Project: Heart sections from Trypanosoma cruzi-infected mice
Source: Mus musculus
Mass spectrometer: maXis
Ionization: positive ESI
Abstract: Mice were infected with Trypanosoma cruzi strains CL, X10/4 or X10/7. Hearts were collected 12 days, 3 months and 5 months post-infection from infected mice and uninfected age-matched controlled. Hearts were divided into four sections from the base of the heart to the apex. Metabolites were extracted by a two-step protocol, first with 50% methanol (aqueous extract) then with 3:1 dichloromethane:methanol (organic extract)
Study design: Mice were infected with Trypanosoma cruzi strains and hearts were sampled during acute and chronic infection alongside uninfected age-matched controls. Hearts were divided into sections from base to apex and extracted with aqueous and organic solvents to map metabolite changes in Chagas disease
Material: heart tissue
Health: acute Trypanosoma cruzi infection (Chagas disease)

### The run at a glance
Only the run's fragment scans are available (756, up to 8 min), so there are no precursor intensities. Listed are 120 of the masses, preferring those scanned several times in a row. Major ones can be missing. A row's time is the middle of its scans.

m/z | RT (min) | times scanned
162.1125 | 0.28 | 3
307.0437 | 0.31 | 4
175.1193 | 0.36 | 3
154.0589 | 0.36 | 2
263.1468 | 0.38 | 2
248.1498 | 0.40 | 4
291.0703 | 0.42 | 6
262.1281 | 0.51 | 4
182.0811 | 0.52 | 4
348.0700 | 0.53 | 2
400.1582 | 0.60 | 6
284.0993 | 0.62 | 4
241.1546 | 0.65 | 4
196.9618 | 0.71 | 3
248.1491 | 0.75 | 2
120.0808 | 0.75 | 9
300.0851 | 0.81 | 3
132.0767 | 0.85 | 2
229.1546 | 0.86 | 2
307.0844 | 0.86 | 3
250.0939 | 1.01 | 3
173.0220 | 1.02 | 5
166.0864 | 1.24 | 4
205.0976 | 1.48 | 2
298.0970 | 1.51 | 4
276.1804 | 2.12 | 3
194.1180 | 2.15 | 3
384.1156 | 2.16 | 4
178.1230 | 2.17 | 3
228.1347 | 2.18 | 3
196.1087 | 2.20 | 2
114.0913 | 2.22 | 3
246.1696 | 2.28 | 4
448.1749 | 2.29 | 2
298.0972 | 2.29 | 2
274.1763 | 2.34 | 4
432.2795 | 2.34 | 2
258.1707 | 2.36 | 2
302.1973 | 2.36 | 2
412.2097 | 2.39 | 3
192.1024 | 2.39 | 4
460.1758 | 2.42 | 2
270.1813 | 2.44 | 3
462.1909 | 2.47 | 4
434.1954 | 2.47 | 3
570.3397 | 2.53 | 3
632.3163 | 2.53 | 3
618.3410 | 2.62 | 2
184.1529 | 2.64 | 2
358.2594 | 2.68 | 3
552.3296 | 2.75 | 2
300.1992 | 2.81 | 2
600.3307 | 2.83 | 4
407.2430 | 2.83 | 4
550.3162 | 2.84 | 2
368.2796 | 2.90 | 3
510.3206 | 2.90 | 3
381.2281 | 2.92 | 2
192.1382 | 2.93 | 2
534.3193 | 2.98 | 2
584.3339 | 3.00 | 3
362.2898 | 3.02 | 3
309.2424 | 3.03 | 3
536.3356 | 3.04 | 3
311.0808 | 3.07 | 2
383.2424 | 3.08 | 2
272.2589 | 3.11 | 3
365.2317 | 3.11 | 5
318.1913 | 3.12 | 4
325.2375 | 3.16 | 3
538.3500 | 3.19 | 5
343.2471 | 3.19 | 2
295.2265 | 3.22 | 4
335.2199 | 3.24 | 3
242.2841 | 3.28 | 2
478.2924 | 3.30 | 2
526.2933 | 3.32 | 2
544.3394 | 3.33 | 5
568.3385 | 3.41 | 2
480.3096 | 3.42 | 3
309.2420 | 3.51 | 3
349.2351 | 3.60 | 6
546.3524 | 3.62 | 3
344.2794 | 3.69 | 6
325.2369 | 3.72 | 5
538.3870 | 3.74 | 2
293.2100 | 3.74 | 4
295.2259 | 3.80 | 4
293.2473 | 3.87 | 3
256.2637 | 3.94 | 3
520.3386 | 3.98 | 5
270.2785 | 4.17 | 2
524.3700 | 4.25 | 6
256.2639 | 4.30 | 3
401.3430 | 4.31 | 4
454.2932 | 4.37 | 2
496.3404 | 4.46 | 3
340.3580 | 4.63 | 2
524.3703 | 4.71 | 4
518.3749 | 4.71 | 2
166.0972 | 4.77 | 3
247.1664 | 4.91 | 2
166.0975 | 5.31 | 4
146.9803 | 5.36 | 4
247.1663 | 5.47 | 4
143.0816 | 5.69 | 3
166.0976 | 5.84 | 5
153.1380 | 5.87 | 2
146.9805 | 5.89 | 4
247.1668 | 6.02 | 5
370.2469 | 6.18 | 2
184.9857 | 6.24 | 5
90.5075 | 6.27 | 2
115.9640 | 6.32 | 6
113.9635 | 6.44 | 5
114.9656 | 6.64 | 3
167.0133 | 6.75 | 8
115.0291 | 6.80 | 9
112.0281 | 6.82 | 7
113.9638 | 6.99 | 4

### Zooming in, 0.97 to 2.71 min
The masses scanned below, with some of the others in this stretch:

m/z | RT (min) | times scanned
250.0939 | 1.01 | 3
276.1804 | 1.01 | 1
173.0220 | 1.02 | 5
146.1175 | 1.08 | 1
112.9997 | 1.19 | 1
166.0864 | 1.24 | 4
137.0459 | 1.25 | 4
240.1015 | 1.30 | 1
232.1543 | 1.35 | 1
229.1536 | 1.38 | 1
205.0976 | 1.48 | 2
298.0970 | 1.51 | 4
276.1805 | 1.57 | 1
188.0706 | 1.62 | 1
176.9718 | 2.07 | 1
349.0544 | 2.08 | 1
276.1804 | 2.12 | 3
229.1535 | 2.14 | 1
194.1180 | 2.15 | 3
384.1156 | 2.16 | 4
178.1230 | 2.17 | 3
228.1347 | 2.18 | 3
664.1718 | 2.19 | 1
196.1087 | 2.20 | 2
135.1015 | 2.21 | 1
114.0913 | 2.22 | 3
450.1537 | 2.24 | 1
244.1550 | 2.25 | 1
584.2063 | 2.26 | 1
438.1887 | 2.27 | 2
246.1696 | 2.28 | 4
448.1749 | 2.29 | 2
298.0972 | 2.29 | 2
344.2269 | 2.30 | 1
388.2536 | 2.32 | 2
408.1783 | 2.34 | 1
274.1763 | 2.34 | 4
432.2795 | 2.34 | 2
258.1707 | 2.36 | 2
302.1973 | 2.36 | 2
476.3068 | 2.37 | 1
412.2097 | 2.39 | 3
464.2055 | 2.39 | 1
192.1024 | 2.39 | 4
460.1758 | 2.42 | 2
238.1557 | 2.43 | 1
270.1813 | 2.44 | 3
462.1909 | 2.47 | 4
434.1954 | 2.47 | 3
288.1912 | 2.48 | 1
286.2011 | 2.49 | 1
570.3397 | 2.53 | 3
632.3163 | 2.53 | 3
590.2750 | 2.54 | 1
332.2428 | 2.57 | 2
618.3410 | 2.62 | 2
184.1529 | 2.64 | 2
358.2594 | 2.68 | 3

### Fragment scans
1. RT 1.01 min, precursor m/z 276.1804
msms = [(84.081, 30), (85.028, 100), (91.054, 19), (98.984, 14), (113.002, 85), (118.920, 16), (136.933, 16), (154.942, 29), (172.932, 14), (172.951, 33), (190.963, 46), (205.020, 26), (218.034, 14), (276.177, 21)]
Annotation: Tentative composition C13H26NO5+. A better scan would help confirm this. Some main peaks are unassigned, so the spectrum may be mixed.

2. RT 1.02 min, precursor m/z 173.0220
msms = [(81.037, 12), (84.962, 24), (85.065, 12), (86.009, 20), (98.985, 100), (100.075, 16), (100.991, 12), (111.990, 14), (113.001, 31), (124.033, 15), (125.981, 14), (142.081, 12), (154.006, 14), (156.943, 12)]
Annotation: Tentative composition C3H10O6P+. A better scan would help confirm this. Some main peaks are unassigned, so the spectrum may be mixed.

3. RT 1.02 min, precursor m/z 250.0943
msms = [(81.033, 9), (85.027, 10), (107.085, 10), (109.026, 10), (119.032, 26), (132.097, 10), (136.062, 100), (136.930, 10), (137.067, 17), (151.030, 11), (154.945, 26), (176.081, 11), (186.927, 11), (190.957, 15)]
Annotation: Likely formula C10H11N5O3 ([M+H]+, ion C10H12N5O3+). A better scan would help confirm this.
Fragment ions: m/z 81.033 C5H5O+ | m/z 85.027 C4H5O2+ | m/z 136.062 C5H6N5+ | m/z 176.081 C9H10N3O+ loss of CH2N2O2

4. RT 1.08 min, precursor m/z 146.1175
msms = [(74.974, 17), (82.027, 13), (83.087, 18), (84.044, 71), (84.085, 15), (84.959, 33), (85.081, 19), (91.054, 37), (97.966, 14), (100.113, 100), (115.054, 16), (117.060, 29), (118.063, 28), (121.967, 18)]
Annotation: Composition C7H16NO2+; not identified further. Some main peaks are unassigned, so the spectrum may be mixed.

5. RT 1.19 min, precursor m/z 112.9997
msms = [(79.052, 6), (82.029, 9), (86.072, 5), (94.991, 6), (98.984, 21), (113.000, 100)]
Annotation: Tentatively Methyl dihydrogen phosphate, COP(=O)(O)O (CH5O4P, [M+H]+).

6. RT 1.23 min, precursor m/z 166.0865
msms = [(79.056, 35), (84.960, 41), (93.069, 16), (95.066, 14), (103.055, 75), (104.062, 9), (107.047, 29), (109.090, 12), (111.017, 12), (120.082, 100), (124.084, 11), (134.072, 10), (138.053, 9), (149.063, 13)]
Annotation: Likely Phenylalanine, NC(Cc1ccccc1)C(=O)O (C9H11NO2, [M+H]+).
Fragment ions: m/z 93.069 C7H9+ from *Cc1ccccc1 | m/z 103.055 C8H7+ loss of CH5NO2 | m/z 120.082 C8H10N+ phenylalanine immonium | m/z 138.053 C7H8NO2+ loss of C2H4
Structure candidates for C9H11NO2 [M+H]+, most likely first: Phenylalanine, NC(Cc1ccccc1)C(=O)O: 83% | other: 17%

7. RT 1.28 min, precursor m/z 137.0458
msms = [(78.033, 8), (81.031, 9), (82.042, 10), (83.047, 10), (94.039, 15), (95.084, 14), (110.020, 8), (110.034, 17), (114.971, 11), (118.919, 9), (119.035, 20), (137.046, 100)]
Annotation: Likely formula C5H4N4O ([M+H]+, ion C5H5N4O+).
Fragment ions: m/z 94.039 C4H4N3+ loss of HNCO | m/z 110.034 C4H4N3O+ loss of HCN | m/z 119.035 C5H3N4+ loss of H2O | m/z 137.046 precursor
Structure candidates for C5H4N4O [M+H]+, most likely first: Hypoxanthine, Oc1ncnc2nc[nH]c12: 30% | 3-hydroxyimidazo[4,5-b]pyrazine, On1cnc2nccnc21: 7% | 1,4-dihydropurin-6-one, O=C1NC=NC2N=CN=C12: 5% | other: 58%

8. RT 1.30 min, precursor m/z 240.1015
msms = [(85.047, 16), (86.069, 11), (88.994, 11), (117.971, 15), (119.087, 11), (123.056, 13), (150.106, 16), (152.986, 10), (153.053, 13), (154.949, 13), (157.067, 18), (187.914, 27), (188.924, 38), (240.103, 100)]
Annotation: Tentative composition C15H14NO2+. A better scan would help confirm this. Some main peaks are unassigned, so the spectrum may be mixed.

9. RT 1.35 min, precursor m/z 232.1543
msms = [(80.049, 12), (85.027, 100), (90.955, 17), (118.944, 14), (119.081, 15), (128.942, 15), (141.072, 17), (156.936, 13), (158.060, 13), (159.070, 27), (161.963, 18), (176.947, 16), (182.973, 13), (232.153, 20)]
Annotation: Tentative composition C11H22NO4+. Some main peaks are unassigned, so the spectrum may be mixed.

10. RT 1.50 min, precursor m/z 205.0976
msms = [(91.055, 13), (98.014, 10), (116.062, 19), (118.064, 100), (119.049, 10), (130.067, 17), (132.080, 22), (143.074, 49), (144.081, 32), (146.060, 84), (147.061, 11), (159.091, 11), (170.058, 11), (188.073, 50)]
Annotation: Likely Tryptophan, NC(Cc1c[nH]c2ccccc12)C(=O)O (C11H12N2O2, [M+H]+).
Fragment ions: m/z 91.055 C7H7+ | m/z 118.064 C8H8N+ from *c1c[nH]c2ccccc12 | m/z 119.049 C8H7O+ loss of C3H6N2O | m/z 132.080 C9H10N+ from *Cc1c[nH]c2ccccc12 | m/z 144.081 C10H10N+ loss of CH3NO2 | m/z 146.060 C9H8NO+ loss of C2H5NO | m/z 159.091 C10H11N2+ tryptophan immonium | m/z 170.058 C11H8NO+ loss of H2O + NH3
Structure candidates for C11H12N2O2 [M+H]+, most likely first: Tryptophan, NC(Cc1c[nH]c2ccccc12)C(=O)O: 80% | other: 20%

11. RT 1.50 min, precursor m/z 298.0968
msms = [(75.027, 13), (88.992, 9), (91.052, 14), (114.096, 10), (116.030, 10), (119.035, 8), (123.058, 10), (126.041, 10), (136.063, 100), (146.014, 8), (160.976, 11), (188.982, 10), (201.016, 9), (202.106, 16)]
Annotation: Tentatively 5'-methylthioadenosine, CSCC1OC(n2cnc3c(N)ncnc32)C(O)C1O or a related isomer (C11H15N5O3S, [M+H]+). Likely class: 5'-deoxyribonucleosides.
Fragment ions: m/z 75.027 C3H7S+ | m/z 119.035 C5H3N4+ | m/z 123.058 C3H11N2OS+
Structure candidates for C11H15N5O3S [M+H]+, most likely first: 5'-methylthioadenosine, CSCC1OC(n2cnc3c(N)ncnc32)C(O)C1O: 26% | CSC1C(O)C(CO)OC1n1cnc2c(N)ncnc21: 8% | CC1(n2cnc3c(N)ncnc32)OC(CO)C(O)C1S: 4% | other: 62%

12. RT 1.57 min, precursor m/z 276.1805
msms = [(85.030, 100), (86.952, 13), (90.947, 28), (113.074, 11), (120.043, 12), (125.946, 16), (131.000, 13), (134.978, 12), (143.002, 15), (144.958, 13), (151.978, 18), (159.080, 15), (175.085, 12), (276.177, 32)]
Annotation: Tentative composition C13H26NO5+. A better scan would help confirm this. Some main peaks are unassigned, so the spectrum may be mixed.

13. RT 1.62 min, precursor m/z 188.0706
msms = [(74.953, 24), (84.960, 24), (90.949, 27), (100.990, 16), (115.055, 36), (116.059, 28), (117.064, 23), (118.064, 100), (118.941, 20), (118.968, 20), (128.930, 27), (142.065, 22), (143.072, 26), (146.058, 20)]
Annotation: Composition C11H10NO2+; not identified further. Some main peaks are unassigned, so the spectrum may be mixed.

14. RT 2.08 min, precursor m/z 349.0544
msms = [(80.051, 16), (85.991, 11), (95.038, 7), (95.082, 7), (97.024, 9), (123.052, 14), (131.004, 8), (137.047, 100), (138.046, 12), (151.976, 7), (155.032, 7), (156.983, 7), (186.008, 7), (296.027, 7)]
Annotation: Tentatively Inosine-5'-monophosphate, O=c1nc[nH]c2c1ncn2C1OC(COP(=O)(O)O)C(O)C1O (C10H13N4O8P, [M+H]+).
Fragment ions: m/z 80.051 C5H6N+ | m/z 151.976 C2H3NO5P+ | m/z 296.027 C7H11N3O8P+ loss of C3H3N
Structure candidates for C10H13N4O8P [M+H]+, most likely first: Inosine-5'-monophosphate, O=c1nc[nH]c2c1ncn2C1OC(COP(=O)(O)O)C(O)C1O: 66% | inosine 3'-monophosphate, O=P(O)(O)OC1C(CO)OC(n2cnc3c(O)ncnc32)C1O: 8% | Inosine 2'-phosphate, O=c1nc[nH]c2c1ncn2C1OC(CO)C(O)C1OP(=O)(O)O: 7% | other: 19%

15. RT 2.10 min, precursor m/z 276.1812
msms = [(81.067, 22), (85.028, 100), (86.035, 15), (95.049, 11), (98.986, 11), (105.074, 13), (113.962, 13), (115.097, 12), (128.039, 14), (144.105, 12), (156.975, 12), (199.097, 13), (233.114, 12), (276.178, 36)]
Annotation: Tentative composition C13H26NO5+.
Fragment ions: m/z 85.028 C4H5O2+ | m/z 95.049 C6H7O+ | m/z 199.097 C10H15O4+ | m/z 276.178 precursor

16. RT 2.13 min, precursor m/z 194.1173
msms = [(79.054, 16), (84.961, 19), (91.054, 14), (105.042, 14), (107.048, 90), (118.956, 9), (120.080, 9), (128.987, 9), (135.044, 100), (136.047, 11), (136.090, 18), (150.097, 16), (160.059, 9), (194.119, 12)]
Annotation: Composition C11H16NO2+; not identified further.
Fragment ions: m/z 79.054 C6H7+ | m/z 91.054 C7H7+ | m/z 107.048 C7H7O+ loss of C4H9NO | m/z 120.080 C8H10N+ loss of C3H6O2 | m/z 135.044 C8H7O2+ loss of C3H9N | m/z 194.119 precursor

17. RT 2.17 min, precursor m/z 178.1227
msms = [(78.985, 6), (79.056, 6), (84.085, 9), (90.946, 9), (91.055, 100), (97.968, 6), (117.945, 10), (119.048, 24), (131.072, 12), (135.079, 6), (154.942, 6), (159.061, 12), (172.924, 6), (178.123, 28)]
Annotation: Likely formula C11H15NO ([M+H]+, ion C11H16NO+).
Fragment ions: m/z 91.055 C7H7+ loss of C4H9NO | m/z 119.048 C8H7O+ loss of C3H9N | m/z 135.079 C9H11O+ loss of C2H5N | m/z 178.123 precursor

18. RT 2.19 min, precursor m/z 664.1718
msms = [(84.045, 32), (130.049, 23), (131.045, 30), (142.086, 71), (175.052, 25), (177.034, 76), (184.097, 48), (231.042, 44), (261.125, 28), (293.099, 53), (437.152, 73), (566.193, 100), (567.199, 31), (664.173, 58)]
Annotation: Losses from the precursor: H3PO4 to 566.193. Small ions: 84.045 C4H6NO+. Often a marker: 84.045 (glutamate or glutamine fragment); isomers are possible. Formula: undetermined. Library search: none.

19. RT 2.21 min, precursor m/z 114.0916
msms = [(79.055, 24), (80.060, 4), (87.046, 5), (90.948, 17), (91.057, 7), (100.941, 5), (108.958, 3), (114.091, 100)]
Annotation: Composition C6H12NO+; not identified further. A better scan would help confirm this.

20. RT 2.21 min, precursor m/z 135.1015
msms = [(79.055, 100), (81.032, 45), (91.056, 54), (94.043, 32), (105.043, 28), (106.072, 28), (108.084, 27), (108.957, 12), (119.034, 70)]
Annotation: Tentative composition C6H15O3+. Some main peaks are unassigned, so the spectrum may be mixed.

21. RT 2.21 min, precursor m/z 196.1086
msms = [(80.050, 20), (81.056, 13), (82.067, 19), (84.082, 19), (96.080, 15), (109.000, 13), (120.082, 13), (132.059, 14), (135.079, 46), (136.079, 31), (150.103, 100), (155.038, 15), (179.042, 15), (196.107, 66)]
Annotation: Tentative composition C9H14N3O2+.
Fragment ions: m/z 80.050 C5H6N+ | m/z 84.082 C5H10N+ | m/z 96.080 C6H10N+ | m/z 120.082 C8H10N+ loss of CH4N2O2 | m/z 150.103 C8H12N3+ loss of CH2O2 | m/z 196.107 precursor

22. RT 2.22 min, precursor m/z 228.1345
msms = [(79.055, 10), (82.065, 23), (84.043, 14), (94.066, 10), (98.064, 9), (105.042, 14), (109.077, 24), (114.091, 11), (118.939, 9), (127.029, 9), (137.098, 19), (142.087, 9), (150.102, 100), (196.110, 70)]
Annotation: Tentative composition C10H18N3O3+. A better scan would help confirm this.
Fragment ions: m/z 79.055 C6H7+ | m/z 82.065 C5H8N+ | m/z 84.043 C4H6NO+ | m/z 94.066 C6H8N+ | m/z 109.077 C6H9N2+ | m/z 114.091 C6H12NO+ | m/z 142.087 C7H12NO2+ loss of C3H6N2O | m/z 150.102 C8H12N3+ loss of C2H6O3 | m/z 196.110 C9H14N3O2+ loss of CH4O

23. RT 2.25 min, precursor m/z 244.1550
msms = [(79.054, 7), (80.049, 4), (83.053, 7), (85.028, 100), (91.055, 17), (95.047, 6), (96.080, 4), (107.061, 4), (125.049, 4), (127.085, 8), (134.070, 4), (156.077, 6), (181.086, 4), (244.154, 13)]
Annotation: Tentative composition C12H22NO4+.
Fragment ions: m/z 79.054 C6H7+ | m/z 85.028 C4H5O2+ | m/z 91.055 C7H7+ | m/z 96.080 C6H10N+ | m/z 181.086 C10H13O3+ | m/z 244.154 precursor

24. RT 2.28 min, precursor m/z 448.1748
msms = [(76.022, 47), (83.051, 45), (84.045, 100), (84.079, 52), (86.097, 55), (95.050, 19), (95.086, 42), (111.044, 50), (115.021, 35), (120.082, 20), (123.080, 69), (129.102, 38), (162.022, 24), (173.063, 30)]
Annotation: Composition C18H30N3O8S+; not identified further. Likely class: Carboxylic acids and derivatives.
Fragment ions: m/z 76.022 C2H6NS+ | m/z 84.045 C4H6NO+ | m/z 84.079 C5H10N+ | m/z 86.097 C5H12N+ | m/z 95.050 C6H7O+ | m/z 95.086 C7H11+ | m/z 111.044 C6H7O2+ | m/z 115.021 C5H7OS+ | m/z 120.082 C8H10N+ | m/z 123.080 C8H11O+ | m/z 129.102 C6H13N2O+ | m/z 162.022 C5H8NO3S+ | m/z 173.063 C8H13O2S+

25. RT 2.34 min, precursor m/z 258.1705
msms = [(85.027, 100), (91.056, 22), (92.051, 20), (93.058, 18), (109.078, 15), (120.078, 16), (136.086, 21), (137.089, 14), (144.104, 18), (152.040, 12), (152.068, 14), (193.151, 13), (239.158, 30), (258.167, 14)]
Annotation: Tentative composition C13H24NO4+.
Fragment ions: m/z 85.027 C4H5O2+ | m/z 91.056 C7H7+ | m/z 92.051 C6H6N+ | m/z 258.167 precursor

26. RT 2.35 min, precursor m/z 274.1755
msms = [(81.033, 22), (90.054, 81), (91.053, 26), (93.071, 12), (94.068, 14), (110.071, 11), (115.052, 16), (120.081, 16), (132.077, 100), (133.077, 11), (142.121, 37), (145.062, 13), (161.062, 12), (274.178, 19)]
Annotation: Tentative composition C12H24N3O4+. Likely class: Carboxylic acids and derivatives. A better scan would help confirm this.
Fragment ions: m/z 81.033 C5H5O+ | m/z 90.054 C3H8NO2+ | m/z 91.053 C7H7+ | m/z 93.071 C7H9+ | m/z 110.071 C5H8N3+ | m/z 115.052 C4H7N2O2+ | m/z 120.081 C8H10N+ | m/z 132.077 C4H10N3O2+ | m/z 133.077 C8H9N2+ | m/z 142.121 C8H16NO+ | m/z 274.178 precursor

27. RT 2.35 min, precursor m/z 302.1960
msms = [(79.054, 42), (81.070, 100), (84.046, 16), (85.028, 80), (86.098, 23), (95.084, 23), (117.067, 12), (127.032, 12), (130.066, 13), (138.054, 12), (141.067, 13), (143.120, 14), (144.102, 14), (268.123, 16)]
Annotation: CAR 8:1;O, C15H27NO5, [M+H]+; acylcarnitine by its class-specific fragments. Only the carbons, unsaturation and extra oxygens of the chain are known.
Fragment ions: m/z 79.054 C6H7+ | m/z 81.070 C6H9+ | m/z 85.028 C4H5O2+ | m/z 95.084 C7H11+ | m/z 130.066 C9H8N+ | m/z 138.054 C7H8NO2+ | m/z 144.102 C7H14NO2+

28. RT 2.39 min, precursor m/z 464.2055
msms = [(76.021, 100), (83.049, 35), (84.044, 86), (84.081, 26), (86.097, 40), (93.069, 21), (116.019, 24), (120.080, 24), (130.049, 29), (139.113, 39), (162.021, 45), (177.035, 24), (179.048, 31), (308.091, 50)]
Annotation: Likely formula C19H33N3O8S ([M+H]+, ion C19H34N3O8S+). Likely class: Carboxylic acids and derivatives.
Fragment ions: m/z 76.021 C2H6NS+ | m/z 83.049 C5H7O+ | m/z 84.044 C4H6NO+ | m/z 84.081 C5H10N+ | m/z 86.097 C5H12N+ | m/z 93.069 C7H9+ | m/z 120.080 C8H10N+ | m/z 130.049 C5H8NO3+ | m/z 139.113 C9H15O+ | m/z 162.021 C5H8NO3S+ | m/z 308.091 C10H18N3O6S+

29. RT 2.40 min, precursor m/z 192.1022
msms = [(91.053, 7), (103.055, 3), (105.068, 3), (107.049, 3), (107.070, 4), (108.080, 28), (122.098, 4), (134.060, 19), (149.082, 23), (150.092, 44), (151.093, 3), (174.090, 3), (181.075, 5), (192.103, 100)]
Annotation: Composition C11H14NO2+; not identified further. Likely class: Pyridines and derivatives.
Fragment ions: m/z 91.053 C7H7+ | m/z 103.055 C8H7+ loss of C3H7NO2 | m/z 107.049 C7H7O+ loss of C4H7NO | m/z 108.080 C7H10N+ loss of C4H4O2 | m/z 134.060 C8H8NO+ loss of C3H6O | m/z 150.092 C9H12NO+ loss of C2H2O | m/z 174.090 C11H12NO+ loss of H2O | m/z 192.103 precursor

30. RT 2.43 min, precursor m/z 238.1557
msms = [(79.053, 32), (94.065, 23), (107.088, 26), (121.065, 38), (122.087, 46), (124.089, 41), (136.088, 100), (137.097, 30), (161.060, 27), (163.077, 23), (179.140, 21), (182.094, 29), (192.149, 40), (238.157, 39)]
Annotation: Tentative composition C12H20N3O2+. A better scan would help confirm this.
Fragment ions: m/z 79.053 C6H7+ | m/z 94.065 C6H8N+ | m/z 121.065 C8H9O+ | m/z 137.097 C9H13O+ | m/z 192.149 C11H18N3+ loss of CH2O2 | m/z 238.157 precursor

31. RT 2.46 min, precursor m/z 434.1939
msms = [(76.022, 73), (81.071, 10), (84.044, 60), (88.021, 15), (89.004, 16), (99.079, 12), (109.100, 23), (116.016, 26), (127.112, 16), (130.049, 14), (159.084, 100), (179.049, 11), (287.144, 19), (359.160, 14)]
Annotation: Likely formula C18H31N3O7S ([M+H]+, ion C18H32N3O7S+). Likely class: Carboxylic acids and derivatives.
Fragment ions: m/z 76.022 C2H6NS+ | m/z 81.071 C6H9+ | m/z 84.044 C4H6NO+ | m/z 88.021 C3H6NS+ | m/z 89.004 C3H5OS+ | m/z 99.079 C6H11O+ | m/z 109.100 C8H13+ | m/z 116.016 C4H6NOS+ | m/z 127.112 C8H15O+ | m/z 130.049 C5H8NO3+ | m/z 159.084 C8H15OS+ | m/z 359.160 C16H27N2O5S+ loss of C2H5NO2
Structure candidates for C18H31N3O7S [M+H]+, most likely first: CCCCCC(=O)CCSCC(NC(=O)CCC(N)C(=O)O)C(=O)NCC(=O)O (in silico): 15% | CCCCCC(CC=O)SCC(NC(=O)CCC(N)C(=O)O)C(=O)NCC(=O)O: 11% | other: 74%

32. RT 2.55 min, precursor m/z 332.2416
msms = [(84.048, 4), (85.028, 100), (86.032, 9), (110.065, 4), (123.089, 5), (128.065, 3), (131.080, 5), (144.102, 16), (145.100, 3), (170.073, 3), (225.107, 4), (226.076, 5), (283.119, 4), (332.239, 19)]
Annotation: CAR 10:0;O, C17H33NO5, [M+H]+; acylcarnitine by its class-specific fragments.
Fragment ions: m/z 85.028 C4H5O2+ | m/z 144.102 C7H14NO2+ | m/z 332.239 precursor

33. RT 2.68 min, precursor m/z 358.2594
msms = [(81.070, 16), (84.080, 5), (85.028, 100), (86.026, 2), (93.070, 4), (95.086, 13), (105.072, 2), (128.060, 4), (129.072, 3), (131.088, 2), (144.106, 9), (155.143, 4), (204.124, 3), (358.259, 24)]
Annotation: Composition C19H36NO5+; not identified further.
Fragment ions: m/z 81.070 C6H9+ | m/z 84.080 C5H10N+ | m/z 85.028 C4H5O2+ | m/z 93.070 C7H9+ | m/z 95.086 C7H11+ | m/z 155.143 C10H19O+ | m/z 358.259 precursor

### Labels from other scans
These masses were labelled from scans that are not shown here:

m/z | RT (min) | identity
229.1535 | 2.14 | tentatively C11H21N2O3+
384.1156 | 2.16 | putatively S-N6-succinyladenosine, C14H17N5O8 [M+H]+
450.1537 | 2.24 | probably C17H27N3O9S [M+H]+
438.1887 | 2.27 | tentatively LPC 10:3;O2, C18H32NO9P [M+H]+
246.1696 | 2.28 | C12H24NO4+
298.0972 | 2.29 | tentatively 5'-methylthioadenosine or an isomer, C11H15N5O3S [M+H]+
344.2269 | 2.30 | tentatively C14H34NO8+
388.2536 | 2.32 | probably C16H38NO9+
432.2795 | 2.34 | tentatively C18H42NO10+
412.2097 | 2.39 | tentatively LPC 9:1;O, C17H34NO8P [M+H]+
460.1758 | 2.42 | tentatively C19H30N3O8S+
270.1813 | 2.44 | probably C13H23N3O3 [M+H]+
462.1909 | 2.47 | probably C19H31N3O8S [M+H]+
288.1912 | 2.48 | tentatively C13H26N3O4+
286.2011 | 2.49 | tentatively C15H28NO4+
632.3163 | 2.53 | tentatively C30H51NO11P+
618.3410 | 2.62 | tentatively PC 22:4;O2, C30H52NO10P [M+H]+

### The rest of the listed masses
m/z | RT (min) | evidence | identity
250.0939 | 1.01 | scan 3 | probably C10H11N5O3 [M+H]+
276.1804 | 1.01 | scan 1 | tentatively C13H26NO5+ (the spectrum may be mixed)
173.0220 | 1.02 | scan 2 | tentatively C3H10O6P+ (the spectrum may be mixed)
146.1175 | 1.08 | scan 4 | probably C7H16NO2+ (the spectrum may be mixed)
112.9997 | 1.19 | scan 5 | tentatively Methyl dihydrogen phosphate, CH5O4P [M+H]+
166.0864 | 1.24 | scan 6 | likely Phenylalanine, C9H11NO2 [M+H]+
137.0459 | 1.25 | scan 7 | probably C5H4N4O [M+H]+
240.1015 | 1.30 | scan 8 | tentatively C15H14NO2+ (the spectrum may be mixed)
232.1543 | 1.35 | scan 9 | tentatively C11H22NO4+ (the spectrum may be mixed)
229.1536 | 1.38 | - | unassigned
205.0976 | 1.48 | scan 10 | likely Tryptophan, C11H12N2O2 [M+H]+
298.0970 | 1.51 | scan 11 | tentatively 5'-methylthioadenosine or an isomer, C11H15N5O3S [M+H]+
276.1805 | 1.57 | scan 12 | tentatively C13H26NO5+ (the spectrum may be mixed)
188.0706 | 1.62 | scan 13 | probably C11H10NO2+ (the spectrum may be mixed)
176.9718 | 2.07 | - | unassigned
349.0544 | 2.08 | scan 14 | tentatively Inosine-5'-monophosphate, C10H13N4O8P [M+H]+
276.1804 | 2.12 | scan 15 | tentatively C13H26NO5+
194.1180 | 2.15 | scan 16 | C11H16NO2+
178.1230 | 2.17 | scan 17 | probably C11H15NO [M+H]+
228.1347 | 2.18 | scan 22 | tentatively C10H18N3O3+
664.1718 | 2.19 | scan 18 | unassigned
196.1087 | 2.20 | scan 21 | tentatively C9H14N3O2+
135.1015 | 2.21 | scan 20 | tentatively C6H15O3+ (the spectrum may be mixed)
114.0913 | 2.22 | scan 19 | probably C6H12NO+
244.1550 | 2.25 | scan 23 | tentatively C12H22NO4+
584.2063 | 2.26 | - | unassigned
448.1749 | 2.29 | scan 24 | C18H30N3O8S+
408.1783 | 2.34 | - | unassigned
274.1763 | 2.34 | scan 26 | tentatively C12H24N3O4+
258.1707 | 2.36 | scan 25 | tentatively C13H24NO4+
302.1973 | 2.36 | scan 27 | CAR 8:1;O, C15H27NO5 [M+H]+
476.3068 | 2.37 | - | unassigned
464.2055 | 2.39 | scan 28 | probably C19H33N3O8S [M+H]+
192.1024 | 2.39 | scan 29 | C11H14NO2+
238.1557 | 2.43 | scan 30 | tentatively C12H20N3O2+
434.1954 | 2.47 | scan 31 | probably C18H31N3O7S [M+H]+
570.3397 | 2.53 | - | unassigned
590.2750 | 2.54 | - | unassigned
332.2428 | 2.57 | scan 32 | CAR 10:0;O, C17H33NO5 [M+H]+
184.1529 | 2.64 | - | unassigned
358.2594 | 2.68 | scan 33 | C19H36NO5+